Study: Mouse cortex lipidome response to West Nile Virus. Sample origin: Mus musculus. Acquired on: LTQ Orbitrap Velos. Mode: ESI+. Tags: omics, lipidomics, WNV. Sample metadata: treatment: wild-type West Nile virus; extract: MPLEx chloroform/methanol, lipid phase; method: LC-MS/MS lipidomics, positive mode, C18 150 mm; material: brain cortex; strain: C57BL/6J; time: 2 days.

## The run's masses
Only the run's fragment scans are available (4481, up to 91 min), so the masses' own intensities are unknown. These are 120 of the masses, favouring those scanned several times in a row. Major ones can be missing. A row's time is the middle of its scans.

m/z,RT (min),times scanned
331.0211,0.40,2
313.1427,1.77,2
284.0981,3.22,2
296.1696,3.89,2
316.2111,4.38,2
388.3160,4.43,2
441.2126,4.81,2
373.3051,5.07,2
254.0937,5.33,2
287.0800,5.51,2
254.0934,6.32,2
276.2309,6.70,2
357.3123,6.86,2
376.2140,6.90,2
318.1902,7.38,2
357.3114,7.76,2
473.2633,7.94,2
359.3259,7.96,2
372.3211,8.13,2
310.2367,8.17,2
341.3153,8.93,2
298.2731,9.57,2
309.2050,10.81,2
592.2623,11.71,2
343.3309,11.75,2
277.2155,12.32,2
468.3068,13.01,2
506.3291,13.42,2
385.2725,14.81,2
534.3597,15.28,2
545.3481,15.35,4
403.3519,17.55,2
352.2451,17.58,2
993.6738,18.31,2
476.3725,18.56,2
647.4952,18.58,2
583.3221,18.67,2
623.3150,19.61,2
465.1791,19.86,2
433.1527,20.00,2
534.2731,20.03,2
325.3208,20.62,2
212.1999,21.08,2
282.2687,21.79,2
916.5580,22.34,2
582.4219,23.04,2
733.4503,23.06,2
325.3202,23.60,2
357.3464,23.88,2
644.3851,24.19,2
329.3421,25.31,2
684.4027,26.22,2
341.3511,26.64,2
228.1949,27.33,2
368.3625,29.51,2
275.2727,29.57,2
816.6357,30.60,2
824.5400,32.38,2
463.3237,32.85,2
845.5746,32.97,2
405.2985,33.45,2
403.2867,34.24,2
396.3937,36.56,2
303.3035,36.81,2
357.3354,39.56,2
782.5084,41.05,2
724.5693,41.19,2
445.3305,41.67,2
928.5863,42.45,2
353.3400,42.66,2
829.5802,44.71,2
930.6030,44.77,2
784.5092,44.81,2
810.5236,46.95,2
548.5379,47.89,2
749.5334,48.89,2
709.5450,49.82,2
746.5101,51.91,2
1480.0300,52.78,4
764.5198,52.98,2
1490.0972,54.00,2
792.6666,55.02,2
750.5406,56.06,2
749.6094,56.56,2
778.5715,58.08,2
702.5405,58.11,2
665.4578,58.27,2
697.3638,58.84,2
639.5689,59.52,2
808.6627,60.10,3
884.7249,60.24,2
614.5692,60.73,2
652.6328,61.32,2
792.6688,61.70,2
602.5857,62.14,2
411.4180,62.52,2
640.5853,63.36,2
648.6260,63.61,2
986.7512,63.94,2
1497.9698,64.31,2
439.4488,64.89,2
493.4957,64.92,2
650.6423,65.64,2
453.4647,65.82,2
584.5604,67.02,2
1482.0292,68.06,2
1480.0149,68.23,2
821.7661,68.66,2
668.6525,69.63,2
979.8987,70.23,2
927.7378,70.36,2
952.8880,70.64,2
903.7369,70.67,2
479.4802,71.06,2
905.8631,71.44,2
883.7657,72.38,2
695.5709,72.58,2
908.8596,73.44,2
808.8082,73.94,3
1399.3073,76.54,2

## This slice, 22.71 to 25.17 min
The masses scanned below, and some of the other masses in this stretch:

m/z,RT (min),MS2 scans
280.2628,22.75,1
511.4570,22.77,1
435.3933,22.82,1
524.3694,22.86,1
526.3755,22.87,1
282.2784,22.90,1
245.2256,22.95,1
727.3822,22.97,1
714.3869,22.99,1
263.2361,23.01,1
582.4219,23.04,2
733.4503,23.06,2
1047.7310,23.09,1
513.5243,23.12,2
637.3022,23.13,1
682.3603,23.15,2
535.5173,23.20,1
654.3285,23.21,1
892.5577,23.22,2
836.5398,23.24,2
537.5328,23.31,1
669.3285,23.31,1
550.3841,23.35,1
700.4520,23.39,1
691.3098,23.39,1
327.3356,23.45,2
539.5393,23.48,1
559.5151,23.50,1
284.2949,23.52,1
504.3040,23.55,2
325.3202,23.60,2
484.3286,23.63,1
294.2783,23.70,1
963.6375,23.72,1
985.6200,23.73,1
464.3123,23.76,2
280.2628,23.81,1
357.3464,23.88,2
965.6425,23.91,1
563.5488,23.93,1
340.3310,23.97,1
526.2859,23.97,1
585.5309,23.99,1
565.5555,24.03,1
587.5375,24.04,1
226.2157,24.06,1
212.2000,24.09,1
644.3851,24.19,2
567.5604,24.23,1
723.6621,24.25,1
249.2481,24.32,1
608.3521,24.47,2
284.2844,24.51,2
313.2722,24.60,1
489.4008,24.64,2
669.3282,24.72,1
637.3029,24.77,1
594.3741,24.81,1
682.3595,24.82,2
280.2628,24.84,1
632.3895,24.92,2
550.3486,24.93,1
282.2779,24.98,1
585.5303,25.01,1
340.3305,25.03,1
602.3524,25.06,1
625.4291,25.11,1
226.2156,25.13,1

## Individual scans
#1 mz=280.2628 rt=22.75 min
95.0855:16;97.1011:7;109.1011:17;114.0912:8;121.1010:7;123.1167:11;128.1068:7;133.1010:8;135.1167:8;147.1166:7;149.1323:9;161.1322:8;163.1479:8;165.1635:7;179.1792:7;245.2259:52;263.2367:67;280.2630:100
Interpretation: Probably FA 18:2 amide, C18H33NO, as [M+H]+.

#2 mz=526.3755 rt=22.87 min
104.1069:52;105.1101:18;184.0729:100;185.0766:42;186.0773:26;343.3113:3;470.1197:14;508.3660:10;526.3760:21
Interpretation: The ion is C26H55NO7P+. The selected precursor is its M+2 isotope peak.

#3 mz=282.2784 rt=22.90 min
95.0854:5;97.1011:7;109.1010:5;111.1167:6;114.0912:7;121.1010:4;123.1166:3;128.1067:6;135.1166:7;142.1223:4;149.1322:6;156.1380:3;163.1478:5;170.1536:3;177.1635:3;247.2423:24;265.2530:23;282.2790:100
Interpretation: Tentatively the lipid FA 18:1 amide (C18H35NO, [M+H]+).

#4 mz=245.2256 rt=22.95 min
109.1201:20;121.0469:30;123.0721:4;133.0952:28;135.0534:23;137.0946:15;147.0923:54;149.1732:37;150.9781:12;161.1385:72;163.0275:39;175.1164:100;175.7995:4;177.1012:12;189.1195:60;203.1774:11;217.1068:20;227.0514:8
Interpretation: The ion is C18H29+. A better scan would help confirm this. Some main peaks are unassigned, so the spectrum may be mixed.

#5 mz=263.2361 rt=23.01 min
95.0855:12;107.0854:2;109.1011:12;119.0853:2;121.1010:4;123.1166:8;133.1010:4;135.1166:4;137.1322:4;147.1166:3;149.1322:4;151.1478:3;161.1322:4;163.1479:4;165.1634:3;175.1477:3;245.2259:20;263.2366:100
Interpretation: The ion is C18H31O+.

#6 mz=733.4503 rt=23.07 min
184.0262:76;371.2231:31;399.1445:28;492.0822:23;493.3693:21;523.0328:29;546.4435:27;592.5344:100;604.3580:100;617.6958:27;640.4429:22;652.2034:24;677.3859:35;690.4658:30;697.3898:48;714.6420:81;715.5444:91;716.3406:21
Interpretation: Assigned product ions: 677.3859 C37H57O11+, 493.3693 C33H49O3+, 399.1445 C22H23O7+. Ion formula probably C41H65O11+.

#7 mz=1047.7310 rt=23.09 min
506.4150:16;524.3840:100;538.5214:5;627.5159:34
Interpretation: The ion is C52H109N2O14P2+. A better scan would help confirm this. Some main peaks are unassigned, so the spectrum may be mixed.

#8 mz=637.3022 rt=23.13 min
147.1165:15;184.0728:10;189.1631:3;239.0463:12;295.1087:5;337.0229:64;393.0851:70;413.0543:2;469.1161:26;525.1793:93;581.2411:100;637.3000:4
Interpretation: Ion formula probably C33H51O8P2+.
Chance of each structure for C33H50O8P2 [M+H]+: 28% CC(C)(C)c1ccc(OP2(=O)OCC3(CO2)COP(=O)(Oc2ccc(C(C)(C)C)cc2C(C)(C)C)OC3)c(C(C)(C)C)c1; 72% other

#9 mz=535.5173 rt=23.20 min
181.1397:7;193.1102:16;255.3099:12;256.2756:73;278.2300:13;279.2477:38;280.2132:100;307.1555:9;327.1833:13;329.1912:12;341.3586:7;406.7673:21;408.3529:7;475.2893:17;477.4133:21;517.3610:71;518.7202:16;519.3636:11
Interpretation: Ion formula probably C34H67N2O2+. A better scan would help confirm this.

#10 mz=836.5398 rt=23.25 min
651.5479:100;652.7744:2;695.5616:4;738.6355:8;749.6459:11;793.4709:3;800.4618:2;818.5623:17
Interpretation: Ion formula probably C46H79NO10P+.

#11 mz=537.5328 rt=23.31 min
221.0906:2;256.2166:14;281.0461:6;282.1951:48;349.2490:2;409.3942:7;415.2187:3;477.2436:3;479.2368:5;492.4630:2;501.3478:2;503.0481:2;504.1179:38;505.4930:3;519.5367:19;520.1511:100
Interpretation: Ion formula probably C34H69N2O2+. A better scan would help confirm this. Some main peaks are unassigned, so the spectrum may be mixed.

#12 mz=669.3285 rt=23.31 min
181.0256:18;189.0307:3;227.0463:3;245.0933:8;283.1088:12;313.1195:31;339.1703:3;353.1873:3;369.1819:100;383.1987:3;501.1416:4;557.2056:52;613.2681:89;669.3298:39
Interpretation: Candidate ion formulas, none certain: C41H46N2NaO5+ 0.16. Mass differences fit C4H8 to 613.2681.

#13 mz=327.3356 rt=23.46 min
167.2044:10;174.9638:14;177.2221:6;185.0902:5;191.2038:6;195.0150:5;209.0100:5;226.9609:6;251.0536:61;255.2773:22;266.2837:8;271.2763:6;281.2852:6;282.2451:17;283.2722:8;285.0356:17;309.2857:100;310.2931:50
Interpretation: The ion is C20H43N2O+. A better scan would help confirm this.

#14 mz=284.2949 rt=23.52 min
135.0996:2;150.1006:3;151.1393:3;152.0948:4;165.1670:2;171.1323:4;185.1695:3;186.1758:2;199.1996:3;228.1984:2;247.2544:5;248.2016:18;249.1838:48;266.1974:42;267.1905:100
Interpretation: Ion formula probably C18H38NO+. A better scan would help confirm this. Some main peaks are unassigned, so the spectrum may be mixed.

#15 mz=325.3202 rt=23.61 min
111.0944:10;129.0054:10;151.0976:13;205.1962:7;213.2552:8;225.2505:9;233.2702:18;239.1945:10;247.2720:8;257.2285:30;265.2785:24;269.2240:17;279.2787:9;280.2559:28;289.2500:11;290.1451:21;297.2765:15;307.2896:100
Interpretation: Unknown.

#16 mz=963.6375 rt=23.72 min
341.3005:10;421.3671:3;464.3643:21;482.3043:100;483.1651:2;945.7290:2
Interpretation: The ion is C46H97N2O14P2+. A better scan would help confirm this.

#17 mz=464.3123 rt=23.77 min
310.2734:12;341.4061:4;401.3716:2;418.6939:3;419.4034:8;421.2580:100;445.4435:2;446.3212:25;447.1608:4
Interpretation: C23H47NO6P+; most likely C23H46NO6P as [M+H]+. No structure assigned. Likely class: Glycerophospholipids. A better scan would help confirm this.

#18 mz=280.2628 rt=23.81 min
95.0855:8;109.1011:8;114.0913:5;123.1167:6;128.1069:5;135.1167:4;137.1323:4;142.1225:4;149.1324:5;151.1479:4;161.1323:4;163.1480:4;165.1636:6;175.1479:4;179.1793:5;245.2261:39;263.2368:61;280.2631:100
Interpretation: The ion is C18H34NO+.

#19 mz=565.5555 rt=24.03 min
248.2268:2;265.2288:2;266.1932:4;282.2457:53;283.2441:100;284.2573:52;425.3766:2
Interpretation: Ion formula probably C36H71N2O2+. The selected precursor is its M+2 isotope peak.

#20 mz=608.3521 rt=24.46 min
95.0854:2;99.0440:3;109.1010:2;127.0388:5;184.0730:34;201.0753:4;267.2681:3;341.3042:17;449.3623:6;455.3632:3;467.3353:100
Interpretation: Fragment formulas: 467.3353 C27H47O6+, 341.3042 C21H41O3+, 184.0730 C5H15NO4P+. Ion formula probably C29H55NO10P+.

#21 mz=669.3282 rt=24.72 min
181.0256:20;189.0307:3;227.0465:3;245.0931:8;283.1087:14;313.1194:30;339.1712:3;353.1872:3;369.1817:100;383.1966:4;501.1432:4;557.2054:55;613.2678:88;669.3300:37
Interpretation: Candidate ion formulas, none certain: C41H46N2NaO5+ 0.18. Mass differences fit C4H8 to 613.2678.

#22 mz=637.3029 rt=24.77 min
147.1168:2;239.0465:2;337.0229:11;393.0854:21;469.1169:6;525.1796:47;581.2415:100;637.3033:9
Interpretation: Candidate ion formulas, none certain: C27H50NaO15+ 0.44. Mass differences fit C4H8 to 581.2415.

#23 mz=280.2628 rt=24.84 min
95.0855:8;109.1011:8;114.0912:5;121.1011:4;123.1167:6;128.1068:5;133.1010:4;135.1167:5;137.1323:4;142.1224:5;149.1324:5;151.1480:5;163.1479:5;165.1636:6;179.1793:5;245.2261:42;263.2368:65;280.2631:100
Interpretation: The ion is C18H34NO+.

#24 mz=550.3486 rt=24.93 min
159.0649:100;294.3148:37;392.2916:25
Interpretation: [M+H]+ of C27H52NO8P; a weak lead is CCCCCCCCCCCCC=COCC(COP(=O)(O)OCCNC(=O)CCCCC)OC(C)=O or something close to it.

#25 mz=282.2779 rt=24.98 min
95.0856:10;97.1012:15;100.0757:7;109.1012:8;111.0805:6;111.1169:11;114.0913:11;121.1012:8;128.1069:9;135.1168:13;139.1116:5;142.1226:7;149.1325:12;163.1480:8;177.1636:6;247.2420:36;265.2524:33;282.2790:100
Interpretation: Assigned product ions: 265.2524 C18H33O+, 247.2420 C18H31+, 97.1012 C7H13+. Tentatively the lipid FA 18:1 amide (C18H35NO, [M+H]+).

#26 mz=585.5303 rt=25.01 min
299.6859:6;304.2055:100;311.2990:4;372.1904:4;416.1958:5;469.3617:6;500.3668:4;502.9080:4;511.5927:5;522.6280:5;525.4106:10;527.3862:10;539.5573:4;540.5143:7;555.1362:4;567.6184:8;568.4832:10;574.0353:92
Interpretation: The ion is C36H70N2NaO2+. Another ion of the same compound would help confirm this.

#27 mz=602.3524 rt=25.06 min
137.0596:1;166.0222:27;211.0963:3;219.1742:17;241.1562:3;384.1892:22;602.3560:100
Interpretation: Peaks explained: 384.1892 C19H27N3NaO4+, 219.1742 C15H23O+, 166.0222 C4H5N3NaO3+. Likely Cn1c(=O)n(Cc2cc(C(C)(C)C)c(O)c(C(C)(C)C)c2)c(=O)n(Cc2cc(C(C)(C)C)c(O)c(C(C)(C)C)c2)c1=O (C34H49N3O5, [M+Na]+). Likely class: Benzene and substituted derivatives.
Chance of each structure for C34H49N3O5 [M+Na]+: 77% Cn1c(=O)n(Cc2cc(C(C)(C)C)c(O)c(C(C)(C)C)c2)c(=O)n(Cc2cc(C(C)(C)C)c(O)c(C(C)(C)C)c2)c1=O; 23% other

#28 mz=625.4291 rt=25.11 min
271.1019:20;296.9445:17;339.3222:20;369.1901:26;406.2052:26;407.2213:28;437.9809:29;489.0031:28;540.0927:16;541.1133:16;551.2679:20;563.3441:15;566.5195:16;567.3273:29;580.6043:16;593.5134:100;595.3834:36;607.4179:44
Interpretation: Mass differences fit H2O to 607.4179.

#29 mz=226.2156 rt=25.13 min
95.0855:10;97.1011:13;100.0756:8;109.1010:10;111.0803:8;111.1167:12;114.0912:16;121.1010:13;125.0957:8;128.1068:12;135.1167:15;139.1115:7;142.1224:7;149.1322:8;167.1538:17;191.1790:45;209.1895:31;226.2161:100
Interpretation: Tentatively the lipid FA 14:1 amide (C14H27NO, [M+H]+).

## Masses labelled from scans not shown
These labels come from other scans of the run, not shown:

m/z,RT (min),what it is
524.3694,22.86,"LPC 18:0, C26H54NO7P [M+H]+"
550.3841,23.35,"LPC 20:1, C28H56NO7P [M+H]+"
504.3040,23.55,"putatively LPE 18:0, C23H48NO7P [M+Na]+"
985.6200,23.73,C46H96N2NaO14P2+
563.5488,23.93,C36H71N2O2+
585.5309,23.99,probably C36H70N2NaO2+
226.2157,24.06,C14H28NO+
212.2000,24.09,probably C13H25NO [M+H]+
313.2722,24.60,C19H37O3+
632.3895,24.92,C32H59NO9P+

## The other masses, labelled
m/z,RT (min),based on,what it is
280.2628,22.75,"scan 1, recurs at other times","likely FA 18:2 amide, C18H33NO [M+H]+ (perhaps background, or a peak's tail)"
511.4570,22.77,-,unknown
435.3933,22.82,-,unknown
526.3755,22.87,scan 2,perhaps an isotope peak of C26H55NO7P+
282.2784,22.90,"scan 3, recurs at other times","tentatively FA 18:1 amide, C18H35NO [M+H]+, usually a lab contaminant (perhaps background, or a peak's tail)"
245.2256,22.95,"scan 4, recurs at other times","probably C18H29+ (the spectrum may be mixed) (perhaps background, or a peak's tail)"
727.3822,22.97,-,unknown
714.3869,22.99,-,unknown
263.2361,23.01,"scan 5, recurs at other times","C18H31O+ (perhaps background, or a peak's tail)"
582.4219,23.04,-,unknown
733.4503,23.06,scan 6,tentatively C41H65O11+
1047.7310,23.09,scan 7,probably C52H109N2O14P2+ (the spectrum may be mixed)
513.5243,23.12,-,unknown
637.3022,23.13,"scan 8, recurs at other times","tentatively C33H51O8P2+ (perhaps background, or a peak's tail)"
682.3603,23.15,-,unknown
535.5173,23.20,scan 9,tentatively C34H67N2O2+
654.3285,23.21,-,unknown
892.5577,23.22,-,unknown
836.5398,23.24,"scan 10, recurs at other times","tentatively C46H79NO10P+ (perhaps background, or a peak's tail)"
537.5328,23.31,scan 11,tentatively C34H69N2O2+ (the spectrum may be mixed)
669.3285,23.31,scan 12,unknown
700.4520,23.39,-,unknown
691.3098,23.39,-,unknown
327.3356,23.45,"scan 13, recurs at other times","probably C20H43N2O+ (perhaps background, or a peak's tail)"
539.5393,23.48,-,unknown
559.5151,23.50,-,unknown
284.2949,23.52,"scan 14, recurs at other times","tentatively C18H38NO+ (the spectrum may be mixed) (perhaps background, or a peak's tail)"
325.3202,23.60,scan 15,unknown
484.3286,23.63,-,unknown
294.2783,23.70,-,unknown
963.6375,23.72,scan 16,probably C46H97N2O14P2+
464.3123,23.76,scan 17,probably C23H46NO6P [M+H]+
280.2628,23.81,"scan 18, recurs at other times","C18H34NO+ (perhaps background, or a peak's tail)"
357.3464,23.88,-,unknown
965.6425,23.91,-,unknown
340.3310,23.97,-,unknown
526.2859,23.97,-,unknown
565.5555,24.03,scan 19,perhaps an isotope peak of C36H71N2O2+
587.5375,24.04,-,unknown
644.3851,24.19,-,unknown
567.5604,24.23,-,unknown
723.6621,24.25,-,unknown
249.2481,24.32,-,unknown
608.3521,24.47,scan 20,tentatively C29H55NO10P+
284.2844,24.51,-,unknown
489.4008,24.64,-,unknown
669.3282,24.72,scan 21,unknown
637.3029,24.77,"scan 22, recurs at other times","unknown (perhaps background, or a peak's tail)"
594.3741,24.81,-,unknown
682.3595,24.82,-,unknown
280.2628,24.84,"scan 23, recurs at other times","C18H34NO+ (perhaps background, or a peak's tail)"
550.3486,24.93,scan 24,"tentatively CCCCCCCCCCCCC=COCC(COP(=O)(O)OCCNC(=O)CCCCC)OC(C)=O or an isomer, C27H52NO8P [M+H]+"
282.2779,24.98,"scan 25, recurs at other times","tentatively FA 18:1 amide, C18H35NO [M+H]+, usually a lab contaminant (perhaps background, or a peak's tail)"
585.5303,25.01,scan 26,probably C36H70N2NaO2+
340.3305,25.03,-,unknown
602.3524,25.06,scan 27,"likely Cn1c(=O)n(Cc2cc(C(C)(C)C)c(O)c(C(C)(C)C)c2)c(=O)n(Cc2cc(C(C)(C)C)c(O)c(C(C)(C)C)c2)c1=O, C34H49N3O5 [M+Na]+, usually a lab contaminant"
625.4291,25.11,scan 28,unknown
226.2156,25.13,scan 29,"tentatively FA 14:1 amide, C14H27NO [M+H]+"